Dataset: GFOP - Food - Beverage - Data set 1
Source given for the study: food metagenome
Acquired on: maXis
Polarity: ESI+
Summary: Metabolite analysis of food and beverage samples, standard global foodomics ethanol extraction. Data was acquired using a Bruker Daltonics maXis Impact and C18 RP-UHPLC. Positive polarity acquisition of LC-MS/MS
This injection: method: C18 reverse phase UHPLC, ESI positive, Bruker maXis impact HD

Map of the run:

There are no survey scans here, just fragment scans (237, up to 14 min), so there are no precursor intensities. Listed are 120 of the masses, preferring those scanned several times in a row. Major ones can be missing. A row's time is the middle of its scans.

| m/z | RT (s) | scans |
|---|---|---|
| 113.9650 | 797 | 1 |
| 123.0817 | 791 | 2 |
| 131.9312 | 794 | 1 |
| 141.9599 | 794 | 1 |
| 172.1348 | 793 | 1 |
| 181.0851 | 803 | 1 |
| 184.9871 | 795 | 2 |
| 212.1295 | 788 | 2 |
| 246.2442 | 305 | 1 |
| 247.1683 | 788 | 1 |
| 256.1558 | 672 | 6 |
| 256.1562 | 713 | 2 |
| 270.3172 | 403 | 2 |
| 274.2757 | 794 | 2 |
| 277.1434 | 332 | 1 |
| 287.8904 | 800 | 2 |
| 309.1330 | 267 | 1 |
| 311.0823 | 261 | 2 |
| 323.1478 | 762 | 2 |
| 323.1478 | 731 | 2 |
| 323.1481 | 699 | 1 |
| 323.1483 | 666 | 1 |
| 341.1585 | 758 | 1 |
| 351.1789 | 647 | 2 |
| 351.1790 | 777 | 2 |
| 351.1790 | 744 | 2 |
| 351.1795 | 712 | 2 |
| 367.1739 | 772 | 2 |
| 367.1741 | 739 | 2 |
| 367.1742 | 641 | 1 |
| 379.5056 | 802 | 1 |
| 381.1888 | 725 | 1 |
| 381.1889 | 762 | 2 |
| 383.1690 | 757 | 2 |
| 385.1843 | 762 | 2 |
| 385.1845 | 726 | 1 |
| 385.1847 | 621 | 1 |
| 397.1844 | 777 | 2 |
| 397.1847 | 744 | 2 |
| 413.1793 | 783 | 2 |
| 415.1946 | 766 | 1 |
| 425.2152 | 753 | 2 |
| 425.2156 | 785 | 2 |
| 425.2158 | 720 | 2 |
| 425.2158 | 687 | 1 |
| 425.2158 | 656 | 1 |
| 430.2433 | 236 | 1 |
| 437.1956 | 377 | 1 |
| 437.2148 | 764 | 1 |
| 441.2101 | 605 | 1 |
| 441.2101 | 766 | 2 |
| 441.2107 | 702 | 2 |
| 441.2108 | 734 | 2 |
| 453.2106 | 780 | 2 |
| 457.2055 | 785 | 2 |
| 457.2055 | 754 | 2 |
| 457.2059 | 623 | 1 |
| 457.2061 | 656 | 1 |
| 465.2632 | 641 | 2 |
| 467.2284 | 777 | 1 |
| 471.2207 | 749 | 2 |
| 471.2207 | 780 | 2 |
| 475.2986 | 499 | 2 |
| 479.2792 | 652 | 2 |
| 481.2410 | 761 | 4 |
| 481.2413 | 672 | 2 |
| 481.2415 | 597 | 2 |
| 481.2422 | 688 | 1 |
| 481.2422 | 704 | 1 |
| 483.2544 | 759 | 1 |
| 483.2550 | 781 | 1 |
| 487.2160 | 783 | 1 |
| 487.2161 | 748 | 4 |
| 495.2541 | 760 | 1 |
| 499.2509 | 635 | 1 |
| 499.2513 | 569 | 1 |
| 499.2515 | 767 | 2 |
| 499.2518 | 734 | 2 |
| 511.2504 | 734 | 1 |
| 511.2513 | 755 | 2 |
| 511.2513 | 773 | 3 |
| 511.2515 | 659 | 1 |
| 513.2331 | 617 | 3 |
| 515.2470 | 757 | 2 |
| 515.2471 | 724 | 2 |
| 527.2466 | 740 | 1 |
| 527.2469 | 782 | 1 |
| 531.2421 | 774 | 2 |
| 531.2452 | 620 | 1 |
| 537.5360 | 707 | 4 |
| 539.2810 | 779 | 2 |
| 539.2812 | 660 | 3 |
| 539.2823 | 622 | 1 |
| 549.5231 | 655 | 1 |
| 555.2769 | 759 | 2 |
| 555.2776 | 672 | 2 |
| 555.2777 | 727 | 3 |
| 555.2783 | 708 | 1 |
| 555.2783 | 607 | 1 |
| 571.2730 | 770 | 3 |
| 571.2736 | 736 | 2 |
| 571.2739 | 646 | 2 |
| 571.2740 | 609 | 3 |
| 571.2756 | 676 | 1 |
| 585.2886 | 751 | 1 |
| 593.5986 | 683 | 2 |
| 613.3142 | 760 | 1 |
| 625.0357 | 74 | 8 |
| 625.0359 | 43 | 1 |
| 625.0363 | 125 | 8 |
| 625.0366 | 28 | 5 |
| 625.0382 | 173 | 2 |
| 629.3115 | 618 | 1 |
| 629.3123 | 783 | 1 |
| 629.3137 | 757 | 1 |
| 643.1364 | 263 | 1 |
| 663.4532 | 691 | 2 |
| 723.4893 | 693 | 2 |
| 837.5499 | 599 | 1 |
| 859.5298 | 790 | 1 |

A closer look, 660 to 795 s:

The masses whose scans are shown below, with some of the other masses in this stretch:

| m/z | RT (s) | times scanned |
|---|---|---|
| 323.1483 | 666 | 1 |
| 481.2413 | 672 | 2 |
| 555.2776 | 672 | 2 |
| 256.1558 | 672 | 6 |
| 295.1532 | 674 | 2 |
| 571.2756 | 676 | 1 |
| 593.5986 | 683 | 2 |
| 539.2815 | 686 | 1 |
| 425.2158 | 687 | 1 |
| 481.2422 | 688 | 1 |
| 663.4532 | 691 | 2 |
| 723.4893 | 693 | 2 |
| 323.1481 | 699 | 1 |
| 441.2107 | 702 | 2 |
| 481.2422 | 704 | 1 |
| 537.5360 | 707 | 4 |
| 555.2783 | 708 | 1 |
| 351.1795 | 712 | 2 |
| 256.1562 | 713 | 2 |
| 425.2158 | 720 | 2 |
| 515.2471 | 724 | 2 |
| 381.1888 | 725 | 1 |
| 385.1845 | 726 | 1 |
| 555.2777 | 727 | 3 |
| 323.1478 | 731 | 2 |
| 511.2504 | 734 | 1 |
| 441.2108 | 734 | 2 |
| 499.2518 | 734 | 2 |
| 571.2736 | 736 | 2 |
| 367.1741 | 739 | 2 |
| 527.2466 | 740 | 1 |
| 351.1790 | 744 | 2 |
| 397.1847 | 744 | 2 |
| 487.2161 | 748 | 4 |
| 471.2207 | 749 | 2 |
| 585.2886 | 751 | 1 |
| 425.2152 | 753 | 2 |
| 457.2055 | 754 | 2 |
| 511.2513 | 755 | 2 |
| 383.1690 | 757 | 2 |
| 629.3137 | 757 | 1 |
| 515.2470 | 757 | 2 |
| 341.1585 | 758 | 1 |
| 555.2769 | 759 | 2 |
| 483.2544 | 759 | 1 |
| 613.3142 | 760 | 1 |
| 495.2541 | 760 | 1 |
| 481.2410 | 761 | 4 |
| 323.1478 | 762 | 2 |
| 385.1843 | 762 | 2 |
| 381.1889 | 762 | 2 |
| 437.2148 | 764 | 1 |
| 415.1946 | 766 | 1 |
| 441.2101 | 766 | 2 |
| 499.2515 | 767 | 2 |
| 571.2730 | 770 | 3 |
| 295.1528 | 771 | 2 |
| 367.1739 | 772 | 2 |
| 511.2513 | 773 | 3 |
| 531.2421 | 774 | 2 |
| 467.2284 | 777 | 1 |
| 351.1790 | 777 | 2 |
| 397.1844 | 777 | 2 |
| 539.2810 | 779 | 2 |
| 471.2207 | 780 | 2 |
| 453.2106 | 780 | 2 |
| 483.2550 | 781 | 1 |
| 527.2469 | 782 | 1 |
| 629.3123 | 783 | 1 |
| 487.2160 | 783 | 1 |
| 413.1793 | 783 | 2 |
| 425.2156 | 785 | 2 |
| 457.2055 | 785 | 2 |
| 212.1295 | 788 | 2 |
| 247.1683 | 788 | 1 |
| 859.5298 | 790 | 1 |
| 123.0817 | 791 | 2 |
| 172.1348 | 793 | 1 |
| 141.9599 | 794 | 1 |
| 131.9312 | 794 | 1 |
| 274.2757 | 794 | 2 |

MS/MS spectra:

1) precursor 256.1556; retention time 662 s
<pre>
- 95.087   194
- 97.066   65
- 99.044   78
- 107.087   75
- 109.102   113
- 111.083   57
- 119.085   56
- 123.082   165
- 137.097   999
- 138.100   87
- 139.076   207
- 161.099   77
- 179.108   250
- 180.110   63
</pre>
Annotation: Fragments with one fitting formula: 119.085 C9H11+, 99.044 C5H7O2+.

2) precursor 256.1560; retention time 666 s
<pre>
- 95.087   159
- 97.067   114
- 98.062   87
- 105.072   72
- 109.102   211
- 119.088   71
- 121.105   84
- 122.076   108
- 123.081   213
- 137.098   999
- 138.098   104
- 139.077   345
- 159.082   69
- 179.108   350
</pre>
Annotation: Fragments with one fitting formula: 109.102 C8H13+, 95.087 C7H11+.

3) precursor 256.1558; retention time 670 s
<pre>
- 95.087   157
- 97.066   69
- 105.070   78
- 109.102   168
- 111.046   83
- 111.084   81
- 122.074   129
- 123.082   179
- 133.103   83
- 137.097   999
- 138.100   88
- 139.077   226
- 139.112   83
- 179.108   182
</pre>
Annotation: Fragments with one fitting formula: 109.102 C8H13+, 105.070 C8H9+.

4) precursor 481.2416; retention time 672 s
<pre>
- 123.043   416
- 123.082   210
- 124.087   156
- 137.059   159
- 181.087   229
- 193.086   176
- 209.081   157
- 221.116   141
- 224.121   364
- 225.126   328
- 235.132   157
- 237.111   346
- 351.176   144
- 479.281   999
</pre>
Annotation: Unknown.

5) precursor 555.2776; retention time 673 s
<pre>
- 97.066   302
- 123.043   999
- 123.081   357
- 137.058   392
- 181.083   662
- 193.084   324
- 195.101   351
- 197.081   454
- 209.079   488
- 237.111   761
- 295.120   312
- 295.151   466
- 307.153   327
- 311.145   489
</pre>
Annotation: Fragments with one fitting formula: 97.066 C6H9O+.

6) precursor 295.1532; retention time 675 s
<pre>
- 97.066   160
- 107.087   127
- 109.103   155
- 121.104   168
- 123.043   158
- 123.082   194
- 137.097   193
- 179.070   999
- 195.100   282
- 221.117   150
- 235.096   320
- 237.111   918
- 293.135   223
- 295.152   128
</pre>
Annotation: Tentative composition C16H23O5+. This spectrum alone may not be enough to confirm it. (p = 0.66).
Peak assignments:
  235.096 C13H15O4+ loss of C3H8O

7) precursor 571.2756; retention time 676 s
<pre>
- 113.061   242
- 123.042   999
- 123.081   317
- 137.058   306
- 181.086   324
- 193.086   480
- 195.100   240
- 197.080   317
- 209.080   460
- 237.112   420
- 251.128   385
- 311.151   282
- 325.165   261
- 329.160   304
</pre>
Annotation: Fragments with one fitting formula: 113.061 C6H9O2+.

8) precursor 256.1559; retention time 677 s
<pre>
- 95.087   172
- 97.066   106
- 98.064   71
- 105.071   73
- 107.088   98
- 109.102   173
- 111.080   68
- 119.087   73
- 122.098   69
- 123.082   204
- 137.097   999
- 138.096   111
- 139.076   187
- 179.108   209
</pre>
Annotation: Fragments with one fitting formula: 105.071 C8H9+, 97.066 C6H9O+.

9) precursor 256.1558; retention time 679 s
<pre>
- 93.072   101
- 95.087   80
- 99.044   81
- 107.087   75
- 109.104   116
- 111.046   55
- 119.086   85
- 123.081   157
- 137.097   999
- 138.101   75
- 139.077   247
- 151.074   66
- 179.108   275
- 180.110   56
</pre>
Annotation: Fragments with one fitting formula: 119.086 C9H11+.

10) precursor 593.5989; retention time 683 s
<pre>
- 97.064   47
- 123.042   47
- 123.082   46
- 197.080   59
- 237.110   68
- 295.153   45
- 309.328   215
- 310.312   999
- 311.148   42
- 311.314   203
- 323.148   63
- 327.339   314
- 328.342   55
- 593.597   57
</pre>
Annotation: Composition C38H77N2O2+; not identified further. This scan alone may not settle the call.

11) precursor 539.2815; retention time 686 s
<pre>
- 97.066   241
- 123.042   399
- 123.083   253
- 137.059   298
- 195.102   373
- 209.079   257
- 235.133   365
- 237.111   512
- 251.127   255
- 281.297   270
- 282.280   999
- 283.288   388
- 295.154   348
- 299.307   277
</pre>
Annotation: Fragments with one fitting formula: 97.066 C6H9O+.

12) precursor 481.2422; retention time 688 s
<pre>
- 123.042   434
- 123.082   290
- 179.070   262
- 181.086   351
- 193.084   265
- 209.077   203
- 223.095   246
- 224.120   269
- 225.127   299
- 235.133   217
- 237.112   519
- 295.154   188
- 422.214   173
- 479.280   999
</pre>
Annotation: No confident match or formula.

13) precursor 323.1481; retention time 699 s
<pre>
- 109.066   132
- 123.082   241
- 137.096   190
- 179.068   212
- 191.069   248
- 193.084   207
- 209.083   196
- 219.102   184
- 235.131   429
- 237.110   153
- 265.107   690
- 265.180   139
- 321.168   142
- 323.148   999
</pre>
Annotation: Tentative composition C15H24NaO6+. This spectrum alone may not be enough to confirm it. (p = 0.69).
Peak assignments:
  323.148 C15H24NaO6+ precursor
  219.102 C13H15O3+
  193.084 C9H14NaO3+
  191.069 C9H12NaO3+
  137.096 C9H13O+

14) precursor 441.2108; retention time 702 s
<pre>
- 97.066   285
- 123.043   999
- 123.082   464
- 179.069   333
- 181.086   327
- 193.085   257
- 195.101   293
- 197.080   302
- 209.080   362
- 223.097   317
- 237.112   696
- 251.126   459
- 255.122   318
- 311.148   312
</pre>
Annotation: Unknown.

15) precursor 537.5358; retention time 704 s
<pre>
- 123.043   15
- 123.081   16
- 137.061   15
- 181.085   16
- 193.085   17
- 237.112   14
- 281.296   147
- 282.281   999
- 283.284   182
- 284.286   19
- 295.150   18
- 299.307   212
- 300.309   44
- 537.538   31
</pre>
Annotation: Tentative composition C34H69N2O2+. This spectrum alone may not be enough to confirm it.

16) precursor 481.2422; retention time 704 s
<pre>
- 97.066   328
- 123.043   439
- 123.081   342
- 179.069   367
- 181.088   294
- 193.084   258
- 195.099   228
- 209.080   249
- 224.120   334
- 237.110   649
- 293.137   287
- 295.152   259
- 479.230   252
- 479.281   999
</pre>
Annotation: Fragments with one fitting formula: 97.066 C6H9O+.

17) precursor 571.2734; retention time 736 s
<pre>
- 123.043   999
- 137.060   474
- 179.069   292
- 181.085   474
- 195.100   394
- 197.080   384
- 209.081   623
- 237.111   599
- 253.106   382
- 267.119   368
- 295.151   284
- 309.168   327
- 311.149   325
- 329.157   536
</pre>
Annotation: Ranked ion formulas (unconfirmed): C26H44NaO12+ 0.08.

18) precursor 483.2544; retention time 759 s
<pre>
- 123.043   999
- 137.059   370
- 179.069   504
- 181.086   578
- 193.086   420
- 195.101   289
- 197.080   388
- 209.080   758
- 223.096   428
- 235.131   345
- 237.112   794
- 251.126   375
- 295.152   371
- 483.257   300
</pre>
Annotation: No annotation.

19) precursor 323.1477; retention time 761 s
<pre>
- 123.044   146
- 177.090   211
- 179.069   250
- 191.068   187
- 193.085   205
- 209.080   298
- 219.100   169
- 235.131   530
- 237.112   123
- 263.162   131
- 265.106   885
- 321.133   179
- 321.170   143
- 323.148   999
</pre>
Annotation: Likely formula C15H24O6 ([M+Na]+, ion C15H24NaO6+). (p = 0.83).
Peak assignments:
  323.148 C15H24NaO6+ precursor
  219.100 C11H16NaO3+
  193.085 C11H13O3+
  191.068 C9H12NaO3+

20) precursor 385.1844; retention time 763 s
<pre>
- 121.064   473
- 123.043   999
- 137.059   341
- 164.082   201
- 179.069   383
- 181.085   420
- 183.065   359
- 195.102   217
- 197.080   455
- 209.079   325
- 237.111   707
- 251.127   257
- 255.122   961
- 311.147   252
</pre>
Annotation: Tentative composition C17H30NaO8+. (p = 0.60).
Peak assignments:
  183.065 C9H11O4+
  181.085 C10H13O3+

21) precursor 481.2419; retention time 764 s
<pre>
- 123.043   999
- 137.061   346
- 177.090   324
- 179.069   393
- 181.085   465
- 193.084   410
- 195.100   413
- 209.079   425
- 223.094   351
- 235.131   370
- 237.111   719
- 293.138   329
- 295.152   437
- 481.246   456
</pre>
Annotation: Likely formula C23H38O9 ([M+Na]+, ion C23H38NaO9+). This scan alone may not settle the call. (p = 0.70).
Peak assignments:
  481.246 C23H38NaO9+ precursor
  223.094 C10H16NaO4+
  193.084 C9H14NaO3+
  181.085 C10H13O3+

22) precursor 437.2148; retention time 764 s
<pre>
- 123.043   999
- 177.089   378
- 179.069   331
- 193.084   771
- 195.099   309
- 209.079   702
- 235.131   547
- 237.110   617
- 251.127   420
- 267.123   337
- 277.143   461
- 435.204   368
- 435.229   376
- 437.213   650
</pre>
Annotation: No confident match or formula.

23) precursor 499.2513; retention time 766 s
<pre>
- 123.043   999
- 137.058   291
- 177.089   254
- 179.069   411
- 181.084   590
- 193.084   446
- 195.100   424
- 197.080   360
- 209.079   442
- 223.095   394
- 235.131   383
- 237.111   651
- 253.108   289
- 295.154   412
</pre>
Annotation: Ranked ion formulas (unconfirmed): C23H40NaO10+ 0.09.

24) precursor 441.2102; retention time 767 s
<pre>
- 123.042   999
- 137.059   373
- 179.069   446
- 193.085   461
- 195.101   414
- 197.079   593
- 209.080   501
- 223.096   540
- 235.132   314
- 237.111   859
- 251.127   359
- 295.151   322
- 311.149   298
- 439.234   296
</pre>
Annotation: Ranked ion formulas (unconfirmed): C20H34NaO9+ 0.15.

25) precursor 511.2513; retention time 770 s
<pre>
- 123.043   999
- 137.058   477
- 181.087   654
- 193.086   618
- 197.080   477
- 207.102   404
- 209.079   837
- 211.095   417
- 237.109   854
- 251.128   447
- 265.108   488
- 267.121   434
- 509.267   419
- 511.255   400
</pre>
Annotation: Tentative composition C22H35N6O8+. This spectrum alone may not be enough to confirm it. (p = 0.67).
Candidates for C22H34N6O8 [M+H]+, with the chance of each:
  CC(NC(=O)C1CCCN1C(=O)CNC(=O)C1CC(O)CN1C(=O)C1CCCN1C(=O)CN)C(=O)O: 45%
  not listed: 55%
Peak assignments:
  511.255 C22H35N6O8+ precursor
  207.102 C12H15O3+
  193.086 C11H13O3+
  181.087 C10H13O3+

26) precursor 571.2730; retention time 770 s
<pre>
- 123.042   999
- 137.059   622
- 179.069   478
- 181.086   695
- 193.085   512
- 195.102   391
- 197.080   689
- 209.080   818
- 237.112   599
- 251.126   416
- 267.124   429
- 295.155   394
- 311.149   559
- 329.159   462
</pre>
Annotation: Ranked ion formulas (unconfirmed): C26H44NaO12+ 0.16.

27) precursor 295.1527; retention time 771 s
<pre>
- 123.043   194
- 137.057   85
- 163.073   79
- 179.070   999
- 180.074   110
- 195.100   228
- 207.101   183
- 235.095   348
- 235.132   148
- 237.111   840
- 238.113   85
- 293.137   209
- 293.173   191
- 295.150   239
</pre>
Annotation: Tentative composition C14H24NaO5+. (p = 0.80).
Candidates for C14H24O5 [M+Na]+, with the chance of each:
  1,2-bis[(4S)-2,2-dimethyl-1,3-dioxolan-4-yl]but-3-en-2-ol, C=CC(O)(CC1COC(C)(C)O1)C1COC(C)(C)O1: 16%
  not listed: 84%
Peak assignments:
  235.095 C11H16NaO4+ loss of C3H8O
  207.101 C12H15O3+
  163.073 C8H12NaO2+

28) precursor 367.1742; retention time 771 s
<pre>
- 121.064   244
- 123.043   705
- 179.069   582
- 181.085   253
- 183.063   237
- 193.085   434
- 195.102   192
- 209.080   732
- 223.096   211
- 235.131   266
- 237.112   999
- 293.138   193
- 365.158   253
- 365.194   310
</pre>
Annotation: Tentative composition C17H28NaO7+. This spectrum alone may not be enough to confirm it. (p = 0.60).
Peak assignments:
  223.096 C12H15O4+
  193.085 C11H13O3+
  183.063 C7H12NaO4+
  181.085 C10H13O3+

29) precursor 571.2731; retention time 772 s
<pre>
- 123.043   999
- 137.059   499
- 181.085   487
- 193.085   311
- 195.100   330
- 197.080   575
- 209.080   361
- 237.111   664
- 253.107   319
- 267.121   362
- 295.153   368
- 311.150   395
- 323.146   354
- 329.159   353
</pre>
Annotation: Ranked ion formulas (unconfirmed): C26H44NaO12+ 0.14.

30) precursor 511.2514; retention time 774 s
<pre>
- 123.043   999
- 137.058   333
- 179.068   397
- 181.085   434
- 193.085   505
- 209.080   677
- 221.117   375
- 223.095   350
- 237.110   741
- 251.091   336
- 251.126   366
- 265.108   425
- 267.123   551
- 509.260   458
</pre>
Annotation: Tentative composition C22H35N6O8+. This spectrum alone may not be enough to confirm it. (p = 0.58).
Peak assignments:
  251.091 C13H15O5+
  223.095 C8H11N6O2+
  193.085 C11H13O3+
  181.085 C10H13O3+

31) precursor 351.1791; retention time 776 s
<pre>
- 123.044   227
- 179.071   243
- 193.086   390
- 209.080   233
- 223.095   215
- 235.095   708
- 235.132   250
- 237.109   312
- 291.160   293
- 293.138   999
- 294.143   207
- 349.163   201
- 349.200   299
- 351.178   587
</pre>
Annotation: Likely formula C17H28O6 ([M+Na]+, ion C17H28NaO6+). (p = 0.82).
Peak assignments:
  351.178 C17H28NaO6+ precursor
  291.160 C17H23O4+
  235.095 C11H16NaO4+
  223.095 C10H16NaO4+
  193.086 C11H13O3+

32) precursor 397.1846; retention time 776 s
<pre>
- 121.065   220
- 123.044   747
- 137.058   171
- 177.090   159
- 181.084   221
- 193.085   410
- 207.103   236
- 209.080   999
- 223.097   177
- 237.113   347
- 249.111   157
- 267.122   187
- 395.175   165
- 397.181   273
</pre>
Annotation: Likely formula C18H30O8 ([M+Na]+, ion C18H30NaO8+). (p = 0.87).
Peak assignments:
  249.111 C12H18NaO4+
  223.097 C12H15O4+
  193.085 C11H13O3+
  181.084 C8H14NaO3+

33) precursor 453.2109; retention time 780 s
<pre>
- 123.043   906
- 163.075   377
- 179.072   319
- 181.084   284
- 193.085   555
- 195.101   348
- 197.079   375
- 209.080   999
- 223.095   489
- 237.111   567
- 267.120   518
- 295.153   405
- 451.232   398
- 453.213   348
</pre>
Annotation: Likely formula C21H34O9 ([M+Na]+, ion C21H34NaO9+). (p = 0.76).
Peak assignments:
  453.213 C21H34NaO9+ precursor
  223.095 C10H16NaO4+
  193.085 C9H14NaO3+
  181.084 C8H14NaO3+
  163.075 C10H11O2+

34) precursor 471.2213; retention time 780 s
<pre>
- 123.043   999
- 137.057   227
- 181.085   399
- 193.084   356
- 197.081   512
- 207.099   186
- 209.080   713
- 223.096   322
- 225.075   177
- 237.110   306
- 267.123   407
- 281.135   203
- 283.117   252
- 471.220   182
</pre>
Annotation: Tentative composition C21H36NaO10+. Another ion of the same compound would help confirm this. (p = 0.65).
Peak assignments:
  471.220 C21H36NaO10+ precursor
  283.117 C14H19O6+
  281.135 C13H22NaO5+
  225.075 C11H13O5+
  223.096 C12H15O4+
  207.099 C10H16NaO3+
  193.084 C9H14NaO3+
  181.085 C10H13O3+

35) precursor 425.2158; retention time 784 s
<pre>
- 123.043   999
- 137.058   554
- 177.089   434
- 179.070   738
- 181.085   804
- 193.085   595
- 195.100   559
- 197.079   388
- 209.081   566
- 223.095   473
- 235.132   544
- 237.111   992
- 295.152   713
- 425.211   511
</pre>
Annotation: Ranked ion formulas (unconfirmed): C20H34NaO8+ 0.08.

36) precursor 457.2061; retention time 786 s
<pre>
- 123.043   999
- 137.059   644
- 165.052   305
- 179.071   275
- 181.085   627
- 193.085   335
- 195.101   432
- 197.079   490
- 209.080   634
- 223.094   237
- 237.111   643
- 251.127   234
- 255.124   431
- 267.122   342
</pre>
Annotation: Likely formula C20H34O10 ([M+Na]+, ion C20H34NaO10+). This scan alone may not settle the call. (p = 0.78).
Peak assignments:
  223.094 C10H16NaO4+
  193.085 C11H13O3+
  181.085 C10H13O3+
  165.052 C7H10NaO3+

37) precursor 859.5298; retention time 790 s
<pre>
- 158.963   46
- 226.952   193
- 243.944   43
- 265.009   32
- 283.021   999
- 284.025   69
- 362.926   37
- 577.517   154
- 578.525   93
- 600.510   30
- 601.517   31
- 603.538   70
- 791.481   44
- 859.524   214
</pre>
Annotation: Likely formula C43H81O13P ([M+Na]+, ion C43H81NaO13P+). (p = 0.81). Likely class: Glycerophospholipids.
Peak assignments:
  859.524 C43H81NaO13P+ precursor
  603.538 C39H71O4+

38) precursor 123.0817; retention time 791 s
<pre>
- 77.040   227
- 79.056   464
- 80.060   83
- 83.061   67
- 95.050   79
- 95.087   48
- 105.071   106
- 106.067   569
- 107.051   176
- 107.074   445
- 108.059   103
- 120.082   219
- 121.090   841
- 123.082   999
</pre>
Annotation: Mass differences fit H2O to 105.071, C2H6O to 77.040. Fragments with one fitting formula: 95.087 C7H11+, 95.050 C6H7O+.

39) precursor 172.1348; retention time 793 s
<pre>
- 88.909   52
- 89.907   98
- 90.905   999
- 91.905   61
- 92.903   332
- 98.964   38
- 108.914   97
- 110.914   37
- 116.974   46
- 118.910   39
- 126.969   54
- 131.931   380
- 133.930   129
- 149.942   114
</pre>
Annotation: Tentative composition C9H18NO2+. Some main peaks are unassigned, so the spectrum may be mixed.

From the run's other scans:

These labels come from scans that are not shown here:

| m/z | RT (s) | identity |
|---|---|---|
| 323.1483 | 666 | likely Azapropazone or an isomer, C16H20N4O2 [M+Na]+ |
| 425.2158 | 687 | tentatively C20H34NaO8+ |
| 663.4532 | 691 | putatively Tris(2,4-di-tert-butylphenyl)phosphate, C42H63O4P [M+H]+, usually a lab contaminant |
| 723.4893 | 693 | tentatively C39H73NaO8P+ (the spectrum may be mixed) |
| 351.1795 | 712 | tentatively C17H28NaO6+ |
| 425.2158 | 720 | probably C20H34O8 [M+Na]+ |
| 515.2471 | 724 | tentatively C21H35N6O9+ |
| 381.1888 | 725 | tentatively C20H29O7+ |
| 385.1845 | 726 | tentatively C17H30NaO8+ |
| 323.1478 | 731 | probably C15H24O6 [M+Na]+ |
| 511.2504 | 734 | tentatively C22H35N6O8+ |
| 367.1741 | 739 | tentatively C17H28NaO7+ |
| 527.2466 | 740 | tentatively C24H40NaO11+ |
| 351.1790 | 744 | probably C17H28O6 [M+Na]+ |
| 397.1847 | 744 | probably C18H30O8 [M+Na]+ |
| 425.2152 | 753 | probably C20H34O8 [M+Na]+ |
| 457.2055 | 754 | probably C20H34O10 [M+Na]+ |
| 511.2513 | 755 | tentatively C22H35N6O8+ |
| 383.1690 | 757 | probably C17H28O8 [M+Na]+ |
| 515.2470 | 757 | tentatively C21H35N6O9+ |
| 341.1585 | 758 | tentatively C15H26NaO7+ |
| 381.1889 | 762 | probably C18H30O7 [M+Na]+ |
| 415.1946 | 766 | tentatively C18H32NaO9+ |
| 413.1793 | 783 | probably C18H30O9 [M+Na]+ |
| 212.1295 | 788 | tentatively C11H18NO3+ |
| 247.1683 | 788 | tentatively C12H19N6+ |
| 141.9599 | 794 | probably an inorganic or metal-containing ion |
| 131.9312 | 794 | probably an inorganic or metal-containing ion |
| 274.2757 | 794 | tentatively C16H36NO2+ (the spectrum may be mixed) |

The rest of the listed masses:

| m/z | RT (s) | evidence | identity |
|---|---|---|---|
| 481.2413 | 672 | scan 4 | unknown |
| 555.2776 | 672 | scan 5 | unknown |
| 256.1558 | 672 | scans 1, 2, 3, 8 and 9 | unknown |
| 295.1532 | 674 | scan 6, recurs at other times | tentatively C16H23O5+ (perhaps background, or a peak's tail) |
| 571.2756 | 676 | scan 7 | unknown |
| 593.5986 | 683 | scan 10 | probably C38H77N2O2+ |
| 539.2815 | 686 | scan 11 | unknown |
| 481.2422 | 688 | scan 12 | unknown |
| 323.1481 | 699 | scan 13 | tentatively C15H24NaO6+ |
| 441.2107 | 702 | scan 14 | unknown |
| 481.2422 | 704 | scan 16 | unknown |
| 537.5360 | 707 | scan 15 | tentatively C34H69N2O2+ |
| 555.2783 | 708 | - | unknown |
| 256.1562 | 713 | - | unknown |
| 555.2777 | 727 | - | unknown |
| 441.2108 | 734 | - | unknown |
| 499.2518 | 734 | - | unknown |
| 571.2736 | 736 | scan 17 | unknown |
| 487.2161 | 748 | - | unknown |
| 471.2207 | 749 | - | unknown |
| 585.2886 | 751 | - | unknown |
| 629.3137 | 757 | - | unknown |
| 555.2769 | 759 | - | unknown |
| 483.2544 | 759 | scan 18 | unknown |
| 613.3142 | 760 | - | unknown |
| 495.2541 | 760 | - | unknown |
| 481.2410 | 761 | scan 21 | probably C23H38O9 [M+Na]+ |
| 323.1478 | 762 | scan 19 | probably C15H24O6 [M+Na]+ |
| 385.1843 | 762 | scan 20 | tentatively C17H30NaO8+ |
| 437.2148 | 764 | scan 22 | unknown |
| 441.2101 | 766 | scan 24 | unknown |
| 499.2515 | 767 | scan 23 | unknown |
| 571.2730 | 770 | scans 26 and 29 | unknown |
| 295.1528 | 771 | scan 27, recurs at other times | tentatively C14H24NaO5+ (perhaps background, or a peak's tail) |
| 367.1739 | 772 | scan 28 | tentatively C17H28NaO7+ |
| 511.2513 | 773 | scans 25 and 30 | tentatively C22H35N6O8+ |
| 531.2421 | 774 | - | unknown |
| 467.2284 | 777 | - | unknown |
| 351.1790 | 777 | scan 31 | probably C17H28O6 [M+Na]+ |
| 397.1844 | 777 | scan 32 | probably C18H30O8 [M+Na]+ |
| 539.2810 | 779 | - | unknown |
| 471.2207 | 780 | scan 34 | tentatively C21H36NaO10+ |
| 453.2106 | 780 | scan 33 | probably C21H34O9 [M+Na]+ |
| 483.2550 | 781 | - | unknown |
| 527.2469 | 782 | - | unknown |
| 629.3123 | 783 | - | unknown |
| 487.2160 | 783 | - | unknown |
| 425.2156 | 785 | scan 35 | unknown |
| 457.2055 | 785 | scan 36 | probably C20H34O10 [M+Na]+ |
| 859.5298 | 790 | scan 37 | probably C43H81O13P [M+Na]+ |
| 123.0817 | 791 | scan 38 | unknown |
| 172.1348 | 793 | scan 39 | tentatively C9H18NO2+ (the spectrum may be mixed) |